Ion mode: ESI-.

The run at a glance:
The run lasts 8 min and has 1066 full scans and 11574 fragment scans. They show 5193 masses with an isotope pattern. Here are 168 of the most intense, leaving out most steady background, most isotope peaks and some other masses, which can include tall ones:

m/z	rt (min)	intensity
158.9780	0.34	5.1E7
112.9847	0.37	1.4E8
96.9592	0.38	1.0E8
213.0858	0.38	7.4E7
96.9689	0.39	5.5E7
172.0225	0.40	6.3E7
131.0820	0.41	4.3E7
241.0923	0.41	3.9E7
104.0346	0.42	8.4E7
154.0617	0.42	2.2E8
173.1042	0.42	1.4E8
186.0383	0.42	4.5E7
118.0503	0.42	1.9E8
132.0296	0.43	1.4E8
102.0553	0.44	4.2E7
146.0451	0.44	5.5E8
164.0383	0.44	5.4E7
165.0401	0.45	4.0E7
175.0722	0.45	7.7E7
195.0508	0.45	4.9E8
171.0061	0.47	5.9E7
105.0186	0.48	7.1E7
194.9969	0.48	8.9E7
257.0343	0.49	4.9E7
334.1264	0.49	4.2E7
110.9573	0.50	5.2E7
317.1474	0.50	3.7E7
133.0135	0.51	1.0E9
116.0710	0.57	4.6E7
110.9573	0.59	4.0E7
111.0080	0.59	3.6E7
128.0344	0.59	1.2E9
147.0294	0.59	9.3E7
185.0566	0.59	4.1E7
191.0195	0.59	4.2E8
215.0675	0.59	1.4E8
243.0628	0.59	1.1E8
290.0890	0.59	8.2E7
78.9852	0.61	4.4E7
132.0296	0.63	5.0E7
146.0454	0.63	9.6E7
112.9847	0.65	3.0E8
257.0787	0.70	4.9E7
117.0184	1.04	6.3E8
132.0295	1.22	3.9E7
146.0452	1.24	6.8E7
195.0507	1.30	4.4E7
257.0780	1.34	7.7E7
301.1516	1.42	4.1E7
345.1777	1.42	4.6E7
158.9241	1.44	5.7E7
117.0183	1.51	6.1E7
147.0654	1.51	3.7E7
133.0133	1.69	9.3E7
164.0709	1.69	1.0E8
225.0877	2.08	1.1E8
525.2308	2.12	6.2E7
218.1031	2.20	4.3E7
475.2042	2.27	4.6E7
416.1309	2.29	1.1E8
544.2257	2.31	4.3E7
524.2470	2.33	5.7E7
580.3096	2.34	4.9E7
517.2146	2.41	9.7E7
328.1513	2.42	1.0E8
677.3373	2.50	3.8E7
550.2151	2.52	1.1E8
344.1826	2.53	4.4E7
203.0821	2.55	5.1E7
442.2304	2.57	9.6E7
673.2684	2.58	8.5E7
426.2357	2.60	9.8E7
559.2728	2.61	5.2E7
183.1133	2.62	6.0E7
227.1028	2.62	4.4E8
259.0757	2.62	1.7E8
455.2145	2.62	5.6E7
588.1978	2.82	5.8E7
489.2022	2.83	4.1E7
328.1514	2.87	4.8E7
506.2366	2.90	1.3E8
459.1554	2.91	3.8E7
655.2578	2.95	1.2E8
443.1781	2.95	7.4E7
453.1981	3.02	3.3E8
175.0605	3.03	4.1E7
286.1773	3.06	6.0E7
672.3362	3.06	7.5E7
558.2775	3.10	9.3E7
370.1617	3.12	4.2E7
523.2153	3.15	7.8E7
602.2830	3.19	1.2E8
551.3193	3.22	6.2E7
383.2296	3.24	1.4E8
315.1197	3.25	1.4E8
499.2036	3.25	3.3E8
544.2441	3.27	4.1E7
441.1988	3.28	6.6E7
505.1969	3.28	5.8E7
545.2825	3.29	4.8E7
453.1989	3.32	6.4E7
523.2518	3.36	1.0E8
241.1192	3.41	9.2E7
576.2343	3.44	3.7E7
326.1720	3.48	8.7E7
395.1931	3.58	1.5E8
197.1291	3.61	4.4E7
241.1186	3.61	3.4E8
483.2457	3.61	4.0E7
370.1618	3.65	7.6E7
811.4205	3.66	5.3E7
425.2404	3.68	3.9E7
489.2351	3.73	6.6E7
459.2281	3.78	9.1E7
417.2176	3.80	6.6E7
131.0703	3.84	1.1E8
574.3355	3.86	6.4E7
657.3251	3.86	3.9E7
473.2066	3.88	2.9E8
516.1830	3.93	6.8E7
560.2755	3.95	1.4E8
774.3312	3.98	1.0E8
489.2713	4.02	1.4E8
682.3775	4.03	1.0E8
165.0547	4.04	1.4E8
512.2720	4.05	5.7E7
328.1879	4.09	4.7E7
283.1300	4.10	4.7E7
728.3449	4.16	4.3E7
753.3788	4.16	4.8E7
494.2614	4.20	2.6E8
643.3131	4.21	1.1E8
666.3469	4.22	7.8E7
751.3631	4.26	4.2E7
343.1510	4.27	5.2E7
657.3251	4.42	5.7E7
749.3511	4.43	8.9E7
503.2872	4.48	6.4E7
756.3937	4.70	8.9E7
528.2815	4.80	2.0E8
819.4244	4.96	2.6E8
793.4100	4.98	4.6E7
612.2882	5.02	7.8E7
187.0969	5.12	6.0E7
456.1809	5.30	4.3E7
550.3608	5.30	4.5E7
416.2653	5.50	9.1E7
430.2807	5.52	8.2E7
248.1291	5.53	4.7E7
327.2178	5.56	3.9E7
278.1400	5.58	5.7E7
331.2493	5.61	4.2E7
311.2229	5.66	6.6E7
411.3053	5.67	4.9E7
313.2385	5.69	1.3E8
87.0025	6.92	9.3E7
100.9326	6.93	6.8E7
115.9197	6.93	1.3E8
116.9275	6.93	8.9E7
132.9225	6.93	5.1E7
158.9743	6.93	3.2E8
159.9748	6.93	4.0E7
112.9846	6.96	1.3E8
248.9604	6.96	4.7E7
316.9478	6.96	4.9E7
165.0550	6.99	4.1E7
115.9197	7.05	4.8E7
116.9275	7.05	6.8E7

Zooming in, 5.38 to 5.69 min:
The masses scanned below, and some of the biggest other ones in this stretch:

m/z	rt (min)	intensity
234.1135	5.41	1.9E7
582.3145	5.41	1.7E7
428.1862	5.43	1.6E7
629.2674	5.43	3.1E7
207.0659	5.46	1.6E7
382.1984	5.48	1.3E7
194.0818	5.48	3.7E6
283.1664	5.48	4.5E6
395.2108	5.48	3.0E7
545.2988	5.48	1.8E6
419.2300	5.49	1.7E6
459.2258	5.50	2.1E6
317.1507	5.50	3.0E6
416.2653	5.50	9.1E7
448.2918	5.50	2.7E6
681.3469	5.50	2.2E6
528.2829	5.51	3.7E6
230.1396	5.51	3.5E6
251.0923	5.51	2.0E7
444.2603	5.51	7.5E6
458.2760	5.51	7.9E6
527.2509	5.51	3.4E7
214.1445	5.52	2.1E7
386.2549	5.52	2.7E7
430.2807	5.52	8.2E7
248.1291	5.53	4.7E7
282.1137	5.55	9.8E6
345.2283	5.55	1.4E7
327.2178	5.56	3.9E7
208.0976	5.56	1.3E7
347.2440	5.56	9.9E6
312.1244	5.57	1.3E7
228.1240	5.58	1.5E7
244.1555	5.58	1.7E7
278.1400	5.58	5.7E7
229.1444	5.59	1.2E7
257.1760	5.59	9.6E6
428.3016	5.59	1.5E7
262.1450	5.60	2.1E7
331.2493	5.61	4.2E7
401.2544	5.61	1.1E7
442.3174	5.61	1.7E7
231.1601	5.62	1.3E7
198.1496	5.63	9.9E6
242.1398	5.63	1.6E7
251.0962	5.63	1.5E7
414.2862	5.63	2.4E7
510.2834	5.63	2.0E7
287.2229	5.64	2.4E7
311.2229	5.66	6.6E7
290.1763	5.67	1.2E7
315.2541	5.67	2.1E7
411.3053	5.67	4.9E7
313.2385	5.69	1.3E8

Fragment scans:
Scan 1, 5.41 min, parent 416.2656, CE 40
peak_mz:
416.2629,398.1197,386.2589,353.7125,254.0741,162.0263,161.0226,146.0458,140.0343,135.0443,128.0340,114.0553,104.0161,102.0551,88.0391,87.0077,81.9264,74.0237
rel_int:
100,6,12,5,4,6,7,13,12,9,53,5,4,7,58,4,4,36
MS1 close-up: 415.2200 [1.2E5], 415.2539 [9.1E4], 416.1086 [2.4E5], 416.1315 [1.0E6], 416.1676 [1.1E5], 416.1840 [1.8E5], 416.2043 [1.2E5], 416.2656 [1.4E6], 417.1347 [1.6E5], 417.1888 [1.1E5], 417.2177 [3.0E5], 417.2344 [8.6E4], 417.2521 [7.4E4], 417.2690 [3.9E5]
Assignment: Best ion formula, uncertain: C21H38NO7-. The spectrum may be mixed.
Annotated peaks: 74.0237: C2H4NO2-; 87.0077: C3H3O3-; 88.0391: C3H6NO2-; 102.0551: C4H8NO2-; 114.0553: C5H8NO2-; 128.0340: C5H6NO3-; 135.0443: C8H7O2-; 140.0343: C6H6NO3-; 146.0458: C5H8NO4-; 161.0226: C9H5O3-; 416.2629: precursor

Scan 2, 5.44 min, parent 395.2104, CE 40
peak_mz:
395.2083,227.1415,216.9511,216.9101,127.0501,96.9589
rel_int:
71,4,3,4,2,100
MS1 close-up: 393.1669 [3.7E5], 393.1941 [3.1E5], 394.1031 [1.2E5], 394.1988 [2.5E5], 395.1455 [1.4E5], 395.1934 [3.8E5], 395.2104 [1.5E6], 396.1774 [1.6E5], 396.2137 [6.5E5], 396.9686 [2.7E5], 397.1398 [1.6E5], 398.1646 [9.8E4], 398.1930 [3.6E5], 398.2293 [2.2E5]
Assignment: Best ion formula, uncertain: C18H35O7S-.
Annotated peaks: 96.9589: HO4S-; 227.1415: C16H19O-; 395.2083: precursor
Structure candidates for C18H36O7S [M-H]-, most likely first: FA 18:0+2O+SO4, CCCCCCCCC(O)C(O)CCCCCCCC(=O)OS(=O)(=O)O 0.04; 9-hydroxy-10-sulfooxyoctadecanoic acid, CCCCCCCCC(OS(=O)(=O)O)C(O)CCCCCCCC(=O)O 0.04; 10-hydroxy-9-sulfooxyoctadecanoic acid, CCCCCCCCC(O)C(CCCCCCCC(=O)O)OS(=O)(=O)O 0.04; other 0.88

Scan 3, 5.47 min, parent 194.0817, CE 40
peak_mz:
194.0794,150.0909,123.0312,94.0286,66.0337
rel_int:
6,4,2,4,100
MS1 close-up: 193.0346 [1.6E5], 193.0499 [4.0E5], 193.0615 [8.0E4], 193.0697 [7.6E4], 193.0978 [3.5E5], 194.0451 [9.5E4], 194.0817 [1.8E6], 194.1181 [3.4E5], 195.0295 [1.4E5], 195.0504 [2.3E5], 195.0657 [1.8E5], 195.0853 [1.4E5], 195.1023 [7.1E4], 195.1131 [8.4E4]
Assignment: Best ion formula, uncertain: C10H12NO3-.
Annotated peaks: 66.0337: C4H4N- loss of C6H8O3; 150.0909: C9H12NO- loss of CO2; 194.0794: precursor
Structure candidates for C10H13NO3 [M-H]-, most likely first: Formoxazine, CC(C)C1Cn2ccc(O)c2C(=O)O1 0.17; CC(C)Cn1c(C=O)ccc1C(=O)O (in silico) 0.07; other 0.76

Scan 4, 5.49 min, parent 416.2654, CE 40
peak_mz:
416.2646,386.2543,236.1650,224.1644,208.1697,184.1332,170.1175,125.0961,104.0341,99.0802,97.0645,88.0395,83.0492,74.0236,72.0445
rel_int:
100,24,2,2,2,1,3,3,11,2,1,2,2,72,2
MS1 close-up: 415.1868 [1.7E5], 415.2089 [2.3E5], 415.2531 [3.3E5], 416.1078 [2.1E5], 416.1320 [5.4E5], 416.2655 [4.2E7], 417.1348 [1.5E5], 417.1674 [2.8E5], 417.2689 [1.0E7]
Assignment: Neutral losses: CH2O to 386.2543. Candidate ion formulas, none certain: C21H38NO7-, score 0.90. The first would be C21H39NO7 as [M-H]-. Under C21H38NO7-: peaks explained: 386.2543 C20H36NO6-, 170.1175 C9H16NO2-, 104.0341 C3H6NO3-, 74.0236 C2H4NO2-.

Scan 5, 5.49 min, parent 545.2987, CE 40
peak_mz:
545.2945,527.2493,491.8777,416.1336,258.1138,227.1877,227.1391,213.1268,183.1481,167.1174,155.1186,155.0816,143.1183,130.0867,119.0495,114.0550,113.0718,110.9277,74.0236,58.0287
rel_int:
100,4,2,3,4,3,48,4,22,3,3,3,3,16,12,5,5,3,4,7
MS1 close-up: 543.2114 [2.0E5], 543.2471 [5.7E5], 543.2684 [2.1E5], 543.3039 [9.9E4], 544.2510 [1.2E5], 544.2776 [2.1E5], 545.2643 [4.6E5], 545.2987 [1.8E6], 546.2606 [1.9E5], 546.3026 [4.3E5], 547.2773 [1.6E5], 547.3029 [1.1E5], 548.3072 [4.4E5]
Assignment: Small ions: 155.1186 C8H15N2O-, 114.0550 C5H8NO2-, 113.0718 C5H9N2O-, 74.0236 C2H4NO2-, 58.0287 C2H4NO-.

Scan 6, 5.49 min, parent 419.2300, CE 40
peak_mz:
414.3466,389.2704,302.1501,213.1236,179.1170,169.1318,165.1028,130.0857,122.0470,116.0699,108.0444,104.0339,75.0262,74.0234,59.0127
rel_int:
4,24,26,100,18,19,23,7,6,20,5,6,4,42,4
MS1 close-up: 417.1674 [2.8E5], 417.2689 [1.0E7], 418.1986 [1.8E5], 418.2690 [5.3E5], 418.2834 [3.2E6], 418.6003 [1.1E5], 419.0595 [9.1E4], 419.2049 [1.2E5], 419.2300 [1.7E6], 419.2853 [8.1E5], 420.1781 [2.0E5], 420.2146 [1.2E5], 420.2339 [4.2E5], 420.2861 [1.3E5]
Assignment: Small ions: 116.0699 C5H10NO2-, 104.0339 C3H6NO3-, 74.0234 C2H4NO2-. Candidate ion formulas, none certain: C21H31N4O5-, score 0.22.

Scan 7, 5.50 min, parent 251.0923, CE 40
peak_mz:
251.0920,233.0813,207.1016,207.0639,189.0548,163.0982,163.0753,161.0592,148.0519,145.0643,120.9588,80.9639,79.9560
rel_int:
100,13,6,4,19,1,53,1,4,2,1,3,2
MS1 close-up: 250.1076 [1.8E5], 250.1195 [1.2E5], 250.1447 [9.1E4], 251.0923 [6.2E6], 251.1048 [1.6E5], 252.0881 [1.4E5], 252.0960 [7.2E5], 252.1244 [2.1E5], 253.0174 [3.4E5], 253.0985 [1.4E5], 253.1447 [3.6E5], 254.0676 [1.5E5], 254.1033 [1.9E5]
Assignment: Ion C13H15O5-, likely [M-H]- of C13H16O5; structure open.
Annotated peaks: 163.0753: C10H11O2- loss of C3H4O3; 189.0548: C11H9O3- loss of C2H6O2; 207.0639: C11H11O4- loss of C2H4O; 207.1016: C12H15O3- loss of CO2; 233.0813: C13H13O4- loss of H2O; 251.0920: precursor
Structure candidates for C13H16O5 [M-H]-, most likely first: Dihydrocitrinin, Cc1c(O)c(C(=O)O)c(O)c2c1C(C)C(C)OC2 0.14; Cc1c(O)cc2c(c1O)C(=O)OC(CC(C)O)C2 (in silico) 0.05; other 0.81

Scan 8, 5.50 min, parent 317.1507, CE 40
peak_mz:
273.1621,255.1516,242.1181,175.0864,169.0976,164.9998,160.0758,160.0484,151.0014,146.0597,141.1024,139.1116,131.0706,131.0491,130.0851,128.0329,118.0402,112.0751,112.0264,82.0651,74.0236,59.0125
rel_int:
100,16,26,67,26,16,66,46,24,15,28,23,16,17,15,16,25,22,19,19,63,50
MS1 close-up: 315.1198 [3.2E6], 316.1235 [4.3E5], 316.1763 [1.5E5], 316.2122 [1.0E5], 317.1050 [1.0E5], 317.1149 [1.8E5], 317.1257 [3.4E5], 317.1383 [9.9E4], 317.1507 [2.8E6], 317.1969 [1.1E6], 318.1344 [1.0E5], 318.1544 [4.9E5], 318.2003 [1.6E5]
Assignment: Neutral losses: C2H5NO2 to 242.1181. Small ions: 74.0236 C2H4NO2-, 59.0125 C2H3O2-.

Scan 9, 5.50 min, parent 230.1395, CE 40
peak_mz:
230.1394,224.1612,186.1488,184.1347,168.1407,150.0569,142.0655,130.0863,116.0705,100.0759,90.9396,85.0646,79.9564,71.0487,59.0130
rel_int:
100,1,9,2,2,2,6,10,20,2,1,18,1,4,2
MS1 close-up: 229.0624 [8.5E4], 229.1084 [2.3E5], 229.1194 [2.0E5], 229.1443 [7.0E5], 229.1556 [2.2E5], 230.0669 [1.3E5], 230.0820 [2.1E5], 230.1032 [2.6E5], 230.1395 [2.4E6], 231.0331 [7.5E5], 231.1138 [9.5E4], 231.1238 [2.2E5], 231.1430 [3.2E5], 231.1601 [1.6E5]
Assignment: Composition C11H20NO4-; not identified further.
Annotated peaks: 59.0130: C2H3O2- loss of C9H17NO2; 71.0487: C4H7O- loss of C7H13NO3; 85.0646: C5H9O- loss of C6H11NO3; 100.0759: C5H10NO- loss of C6H10O3; 116.0705: C5H10NO2- loss of C6H10O2; 130.0863: C6H12NO2- loss of C5H8O2; 142.0655: C10H8N-; 186.1488: C10H20NO2- loss of CO2; 230.1394: precursor

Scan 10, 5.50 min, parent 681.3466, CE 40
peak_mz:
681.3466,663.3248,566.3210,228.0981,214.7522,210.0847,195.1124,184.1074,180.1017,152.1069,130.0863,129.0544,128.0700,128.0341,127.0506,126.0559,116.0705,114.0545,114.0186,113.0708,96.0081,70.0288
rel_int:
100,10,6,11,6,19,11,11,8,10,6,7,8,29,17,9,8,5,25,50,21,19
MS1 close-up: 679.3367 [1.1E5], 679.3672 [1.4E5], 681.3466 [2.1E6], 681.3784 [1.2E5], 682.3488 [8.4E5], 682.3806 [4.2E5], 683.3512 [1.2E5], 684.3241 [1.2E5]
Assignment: Small ions: 128.0341 C5H6NO3-, 126.0559 C6H8NO2-, 116.0705 C5H10NO2-, 114.0186 C4H4NO3-, 113.0708 C5H9N2O-, 96.0081 C4H2NO2-, 70.0288 C3H4NO-.

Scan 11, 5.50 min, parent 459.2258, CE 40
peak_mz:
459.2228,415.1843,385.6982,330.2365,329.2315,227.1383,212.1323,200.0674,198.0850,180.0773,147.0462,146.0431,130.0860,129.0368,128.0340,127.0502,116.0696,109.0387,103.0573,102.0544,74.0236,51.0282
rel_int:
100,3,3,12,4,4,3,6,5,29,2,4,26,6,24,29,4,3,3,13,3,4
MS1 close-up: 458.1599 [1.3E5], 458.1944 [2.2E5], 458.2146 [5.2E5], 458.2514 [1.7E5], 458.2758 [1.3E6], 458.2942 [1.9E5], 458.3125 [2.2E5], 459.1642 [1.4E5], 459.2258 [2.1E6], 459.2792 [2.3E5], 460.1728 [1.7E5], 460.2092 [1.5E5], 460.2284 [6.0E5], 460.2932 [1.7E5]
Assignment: Small ions: 128.0340 C5H6NO3-, 116.0696 C5H10NO2-, 102.0544 C4H8NO2-, 74.0236 C2H4NO2-.

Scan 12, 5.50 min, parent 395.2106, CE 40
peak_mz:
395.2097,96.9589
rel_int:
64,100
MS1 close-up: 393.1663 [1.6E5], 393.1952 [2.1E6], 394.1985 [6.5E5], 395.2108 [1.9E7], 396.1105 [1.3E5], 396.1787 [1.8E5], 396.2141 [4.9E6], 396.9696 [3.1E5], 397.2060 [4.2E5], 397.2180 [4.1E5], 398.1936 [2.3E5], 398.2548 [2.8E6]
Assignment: Best ion formula, uncertain: C18H35O7S-.
Annotated peaks: 96.9589: HO4S-; 395.2097: precursor
Structure candidates for C18H36O7S [M-H]-, most likely first: 10-hydroxy-9-sulfooxyoctadecanoic acid, CCCCCCCCC(O)C(CCCCCCCC(=O)O)OS(=O)(=O)O 0.09; 9-hydroxy-10-sulfooxyoctadecanoic acid, CCCCCCCCC(OS(=O)(=O)O)C(O)CCCCCCCC(=O)O 0.07; other 0.84

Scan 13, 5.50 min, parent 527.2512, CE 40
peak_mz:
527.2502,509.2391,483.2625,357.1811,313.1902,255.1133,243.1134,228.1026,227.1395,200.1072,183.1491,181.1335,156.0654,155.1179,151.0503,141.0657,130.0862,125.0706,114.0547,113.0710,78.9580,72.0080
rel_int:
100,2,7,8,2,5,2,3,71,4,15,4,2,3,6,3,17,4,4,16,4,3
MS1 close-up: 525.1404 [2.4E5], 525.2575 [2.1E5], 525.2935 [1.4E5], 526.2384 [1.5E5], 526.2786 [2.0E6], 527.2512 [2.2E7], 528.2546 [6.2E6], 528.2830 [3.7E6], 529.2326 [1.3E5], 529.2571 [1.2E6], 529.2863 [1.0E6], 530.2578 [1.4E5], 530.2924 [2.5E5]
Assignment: Ion C27H35N4O7-, likely [M-H]- of C27H36N4O7; structure open.
Annotated peaks: 72.0080: C2H2NO2-; 113.0710: C5H9N2O-; 114.0547: C5H8NO2-; 125.0706: C6H9N2O-; 130.0862: C6H12NO2-; 141.0657: C6H9N2O2-; 151.0503: C7H7N2O2-; 181.1335: C10H17N2O-; 183.1491: C10H19N2O-; 200.1072: C13H14NO-; 227.1395: C11H19N2O3-; 228.1026: C14H14NO2-; 255.1133: C15H15N2O2-; 527.2502: precursor

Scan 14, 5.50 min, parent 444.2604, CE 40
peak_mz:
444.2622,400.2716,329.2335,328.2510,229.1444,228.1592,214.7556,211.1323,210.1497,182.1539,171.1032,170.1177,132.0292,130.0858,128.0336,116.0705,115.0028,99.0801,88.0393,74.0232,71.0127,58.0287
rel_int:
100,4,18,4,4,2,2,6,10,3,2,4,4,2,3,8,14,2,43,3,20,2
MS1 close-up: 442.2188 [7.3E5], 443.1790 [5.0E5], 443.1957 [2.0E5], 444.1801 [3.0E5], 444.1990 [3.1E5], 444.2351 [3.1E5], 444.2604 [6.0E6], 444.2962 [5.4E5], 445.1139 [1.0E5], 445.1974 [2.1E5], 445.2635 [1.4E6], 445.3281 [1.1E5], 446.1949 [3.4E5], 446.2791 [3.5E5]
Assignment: Candidate ion formulas, none certain: C22H38NO8-, score 0.81. Under C22H38NO8-: fragment formulas: 228.1592 C12H22NO3-, 211.1323 C12H19O3-, 210.1497 C12H20NO2-, 182.1539 C11H20NO-, 170.1177 C9H16NO2-, 132.0292 C4H6NO4-, 130.0858 C6H12NO2-, 128.0336 C5H6NO3-, 116.0705 C5H10NO2-, 115.0028 C4H3O4-, 99.0801 C6H11O-, 88.0393 C3H6NO2-, 74.0232 C2H4NO2-, 71.0127 C3H3O2-, 58.0287 C2H4NO-.

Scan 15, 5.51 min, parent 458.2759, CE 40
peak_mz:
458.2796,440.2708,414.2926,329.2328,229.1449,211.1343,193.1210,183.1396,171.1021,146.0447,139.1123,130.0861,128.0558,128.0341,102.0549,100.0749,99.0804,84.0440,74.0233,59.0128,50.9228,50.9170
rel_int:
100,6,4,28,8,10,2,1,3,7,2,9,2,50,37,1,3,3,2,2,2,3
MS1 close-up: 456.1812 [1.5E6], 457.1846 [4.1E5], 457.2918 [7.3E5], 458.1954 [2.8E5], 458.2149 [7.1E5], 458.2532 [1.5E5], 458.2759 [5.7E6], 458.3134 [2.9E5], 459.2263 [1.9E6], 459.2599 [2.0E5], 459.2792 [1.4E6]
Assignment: Neutral losses: C5H7NO3 to 329.2328. Small ions: 128.0341 C5H6NO3-, 102.0549 C4H8NO2-.

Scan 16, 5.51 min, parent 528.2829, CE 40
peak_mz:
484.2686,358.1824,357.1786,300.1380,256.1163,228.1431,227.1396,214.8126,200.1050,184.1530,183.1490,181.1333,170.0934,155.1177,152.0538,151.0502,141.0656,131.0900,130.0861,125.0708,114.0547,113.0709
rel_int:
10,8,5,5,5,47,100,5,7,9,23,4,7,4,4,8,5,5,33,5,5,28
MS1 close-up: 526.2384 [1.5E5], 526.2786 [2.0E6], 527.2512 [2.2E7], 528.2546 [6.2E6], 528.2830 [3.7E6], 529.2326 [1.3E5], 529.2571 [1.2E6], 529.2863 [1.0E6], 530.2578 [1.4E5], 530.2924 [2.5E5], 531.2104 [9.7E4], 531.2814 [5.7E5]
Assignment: Ion C27H38N5O6-, likely [M-H]- of C27H39N5O6; structure open. The spectrum may be mixed.
Annotated peaks: 113.0709: C5H9N2O-; 114.0547: C5H8NO2-; 125.0708: C6H9N2O-; 130.0861: C6H12NO2-; 141.0656: C6H9N2O2-; 151.0502: C7H7N2O2-; 181.1333: C10H17N2O-; 183.1490: C10H19N2O-; 227.1396: C11H19N2O3-; 357.1786: C20H25N2O4- loss of C7H13N3O2
Structure candidates for C27H39N5O6 [M-H]-, most likely first: CC(C)CC(NC(=O)C1CCCN1C(=O)C(Cc1ccccc1)NC(=O)C1CCCN1C(=O)CN)C(=O)O 0.16; CCC(C)C(NC(=O)C1CCCN1C(=O)C(Cc1ccccc1)NC(=O)C1CCCN1C(=O)CN)C(=O)O 0.08; other 0.76

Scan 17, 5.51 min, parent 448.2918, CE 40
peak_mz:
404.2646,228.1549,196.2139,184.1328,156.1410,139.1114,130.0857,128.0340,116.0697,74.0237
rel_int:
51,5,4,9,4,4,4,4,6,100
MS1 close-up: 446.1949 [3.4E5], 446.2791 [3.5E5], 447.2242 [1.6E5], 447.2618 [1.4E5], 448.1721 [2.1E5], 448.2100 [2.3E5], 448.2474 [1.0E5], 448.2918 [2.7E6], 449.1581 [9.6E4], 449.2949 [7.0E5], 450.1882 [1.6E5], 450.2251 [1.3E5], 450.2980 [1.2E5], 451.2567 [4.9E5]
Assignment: Candidate ion formulas, none certain: C22H42NO8-, score 0.80. Under C22H42NO8-: assigned ions: 404.2646 C20H38NO7-, 184.1328 C10H18NO2-, 139.1114 C9H15O-, 130.0857 C6H12NO2-, 116.0697 C5H10NO2-, 74.0237 C2H4NO2-.

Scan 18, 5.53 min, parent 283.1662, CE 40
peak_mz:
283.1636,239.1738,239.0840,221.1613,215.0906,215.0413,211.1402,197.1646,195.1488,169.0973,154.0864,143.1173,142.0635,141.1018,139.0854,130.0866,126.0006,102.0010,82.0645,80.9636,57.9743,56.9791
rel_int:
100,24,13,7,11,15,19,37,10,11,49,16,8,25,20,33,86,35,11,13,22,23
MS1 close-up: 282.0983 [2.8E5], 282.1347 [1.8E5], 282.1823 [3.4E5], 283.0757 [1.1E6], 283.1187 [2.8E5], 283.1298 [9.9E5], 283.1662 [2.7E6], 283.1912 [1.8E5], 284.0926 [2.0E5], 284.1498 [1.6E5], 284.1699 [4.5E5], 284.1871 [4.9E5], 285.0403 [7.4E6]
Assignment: Neutral losses: C3H2O3 to 197.1646. The spectrum may be mixed.

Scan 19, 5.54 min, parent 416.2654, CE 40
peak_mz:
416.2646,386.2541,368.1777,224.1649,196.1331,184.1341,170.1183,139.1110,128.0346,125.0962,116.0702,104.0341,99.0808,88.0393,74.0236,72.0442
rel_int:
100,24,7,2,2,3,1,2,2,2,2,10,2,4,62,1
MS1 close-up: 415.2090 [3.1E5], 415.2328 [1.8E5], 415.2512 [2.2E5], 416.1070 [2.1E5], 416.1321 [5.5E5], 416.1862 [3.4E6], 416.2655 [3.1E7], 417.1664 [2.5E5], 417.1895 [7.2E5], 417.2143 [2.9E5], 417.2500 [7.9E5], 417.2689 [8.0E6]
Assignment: Best ion formula, uncertain: C21H38NO7-. This ion alone may not settle the call.
Annotated peaks: 74.0236: C2H4NO2-; 88.0393: C3H6NO2-; 104.0341: C3H6NO3-; 184.1341: C10H18NO2-; 386.2541: C20H36NO6- loss of CH2O; 416.2646: precursor

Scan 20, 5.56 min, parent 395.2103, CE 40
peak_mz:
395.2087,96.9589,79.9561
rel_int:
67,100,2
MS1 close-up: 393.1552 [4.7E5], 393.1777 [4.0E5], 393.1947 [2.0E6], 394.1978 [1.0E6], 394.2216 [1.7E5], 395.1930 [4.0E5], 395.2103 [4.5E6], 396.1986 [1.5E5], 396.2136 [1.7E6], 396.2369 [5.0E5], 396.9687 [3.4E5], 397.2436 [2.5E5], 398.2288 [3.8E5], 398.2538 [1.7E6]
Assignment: Best ion formula, uncertain: C18H35O7S-.
Annotated peaks: 96.9589: HO4S-; 395.2087: precursor
Structure candidates for C18H36O7S [M-H]-, most likely first: FA 18:0+2O+SO4, CCCCCCCCC(O)C(O)CCCCCCCC(=O)OS(=O)(=O)O 0.04; 9-hydroxy-10-sulfooxyoctadecanoic acid, CCCCCCCCC(OS(=O)(=O)O)C(O)CCCCCCCC(=O)O 0.04; 10-hydroxy-9-sulfooxyoctadecanoic acid, CCCCCCCCC(O)C(CCCCCCCC(=O)O)OS(=O)(=O)O 0.04; other 0.88

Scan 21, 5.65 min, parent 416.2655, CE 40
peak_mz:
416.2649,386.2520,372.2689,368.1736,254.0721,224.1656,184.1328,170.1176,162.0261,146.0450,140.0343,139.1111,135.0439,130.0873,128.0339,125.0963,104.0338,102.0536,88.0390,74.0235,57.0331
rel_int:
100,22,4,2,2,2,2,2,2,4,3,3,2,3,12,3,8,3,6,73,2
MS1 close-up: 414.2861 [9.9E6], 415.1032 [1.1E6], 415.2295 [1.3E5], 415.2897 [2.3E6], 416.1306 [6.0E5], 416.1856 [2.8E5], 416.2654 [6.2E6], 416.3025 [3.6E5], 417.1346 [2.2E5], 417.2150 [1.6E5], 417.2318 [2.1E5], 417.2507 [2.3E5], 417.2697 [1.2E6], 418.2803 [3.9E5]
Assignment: Best ion formula, uncertain: C21H38NO7-. This ion alone may not settle the call.
Annotated peaks: 74.0235: C2H4NO2-; 88.0390: C3H6NO2-; 104.0338: C3H6NO3-; 128.0339: C5H6NO3-; 140.0343: C6H6NO3-; 146.0450: C5H8NO4-; 386.2520: C20H36NO6- loss of CH2O; 416.2649: precursor

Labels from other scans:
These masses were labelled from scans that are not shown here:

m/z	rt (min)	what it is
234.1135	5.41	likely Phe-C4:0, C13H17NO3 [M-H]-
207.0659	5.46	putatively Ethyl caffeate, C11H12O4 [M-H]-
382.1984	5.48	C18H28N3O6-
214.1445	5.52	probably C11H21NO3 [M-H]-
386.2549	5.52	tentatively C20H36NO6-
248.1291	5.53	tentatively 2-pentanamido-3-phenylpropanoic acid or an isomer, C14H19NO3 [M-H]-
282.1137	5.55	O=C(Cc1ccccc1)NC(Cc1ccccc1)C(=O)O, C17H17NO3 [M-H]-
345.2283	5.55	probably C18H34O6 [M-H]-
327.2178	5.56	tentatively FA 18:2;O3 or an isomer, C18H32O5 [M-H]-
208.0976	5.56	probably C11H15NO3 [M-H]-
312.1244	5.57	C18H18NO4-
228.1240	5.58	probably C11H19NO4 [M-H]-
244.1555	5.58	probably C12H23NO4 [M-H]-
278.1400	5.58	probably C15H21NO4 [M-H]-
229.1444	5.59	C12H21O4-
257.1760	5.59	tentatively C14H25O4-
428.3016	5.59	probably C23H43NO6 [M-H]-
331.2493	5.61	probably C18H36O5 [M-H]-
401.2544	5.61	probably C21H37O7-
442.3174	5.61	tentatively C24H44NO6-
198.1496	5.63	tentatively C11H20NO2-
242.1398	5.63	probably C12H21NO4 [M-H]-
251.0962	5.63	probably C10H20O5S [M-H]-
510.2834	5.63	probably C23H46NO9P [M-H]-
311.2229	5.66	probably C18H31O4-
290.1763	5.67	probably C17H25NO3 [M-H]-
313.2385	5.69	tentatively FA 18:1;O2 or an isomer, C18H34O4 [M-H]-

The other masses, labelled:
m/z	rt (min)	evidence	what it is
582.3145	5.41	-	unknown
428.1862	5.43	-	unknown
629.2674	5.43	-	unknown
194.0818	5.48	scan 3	tentatively C10H12NO3-
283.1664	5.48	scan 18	unknown
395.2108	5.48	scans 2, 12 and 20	tentatively C18H35O7S-
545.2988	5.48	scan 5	unknown
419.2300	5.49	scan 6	unknown
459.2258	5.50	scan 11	unknown
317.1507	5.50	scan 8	unknown
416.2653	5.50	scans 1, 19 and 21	tentatively C21H38NO7- (the spectrum may be mixed)
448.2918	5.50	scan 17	unknown
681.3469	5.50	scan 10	unknown
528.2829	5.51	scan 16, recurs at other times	probably C27H39N5O6 [M-H]- (the spectrum may be mixed) (perhaps background, or a peak's tail)
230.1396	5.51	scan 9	C11H20NO4-
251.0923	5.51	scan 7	probably C13H16O5 [M-H]-
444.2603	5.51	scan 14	unknown
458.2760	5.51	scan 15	unknown
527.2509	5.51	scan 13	probably C27H36N4O7 [M-H]-
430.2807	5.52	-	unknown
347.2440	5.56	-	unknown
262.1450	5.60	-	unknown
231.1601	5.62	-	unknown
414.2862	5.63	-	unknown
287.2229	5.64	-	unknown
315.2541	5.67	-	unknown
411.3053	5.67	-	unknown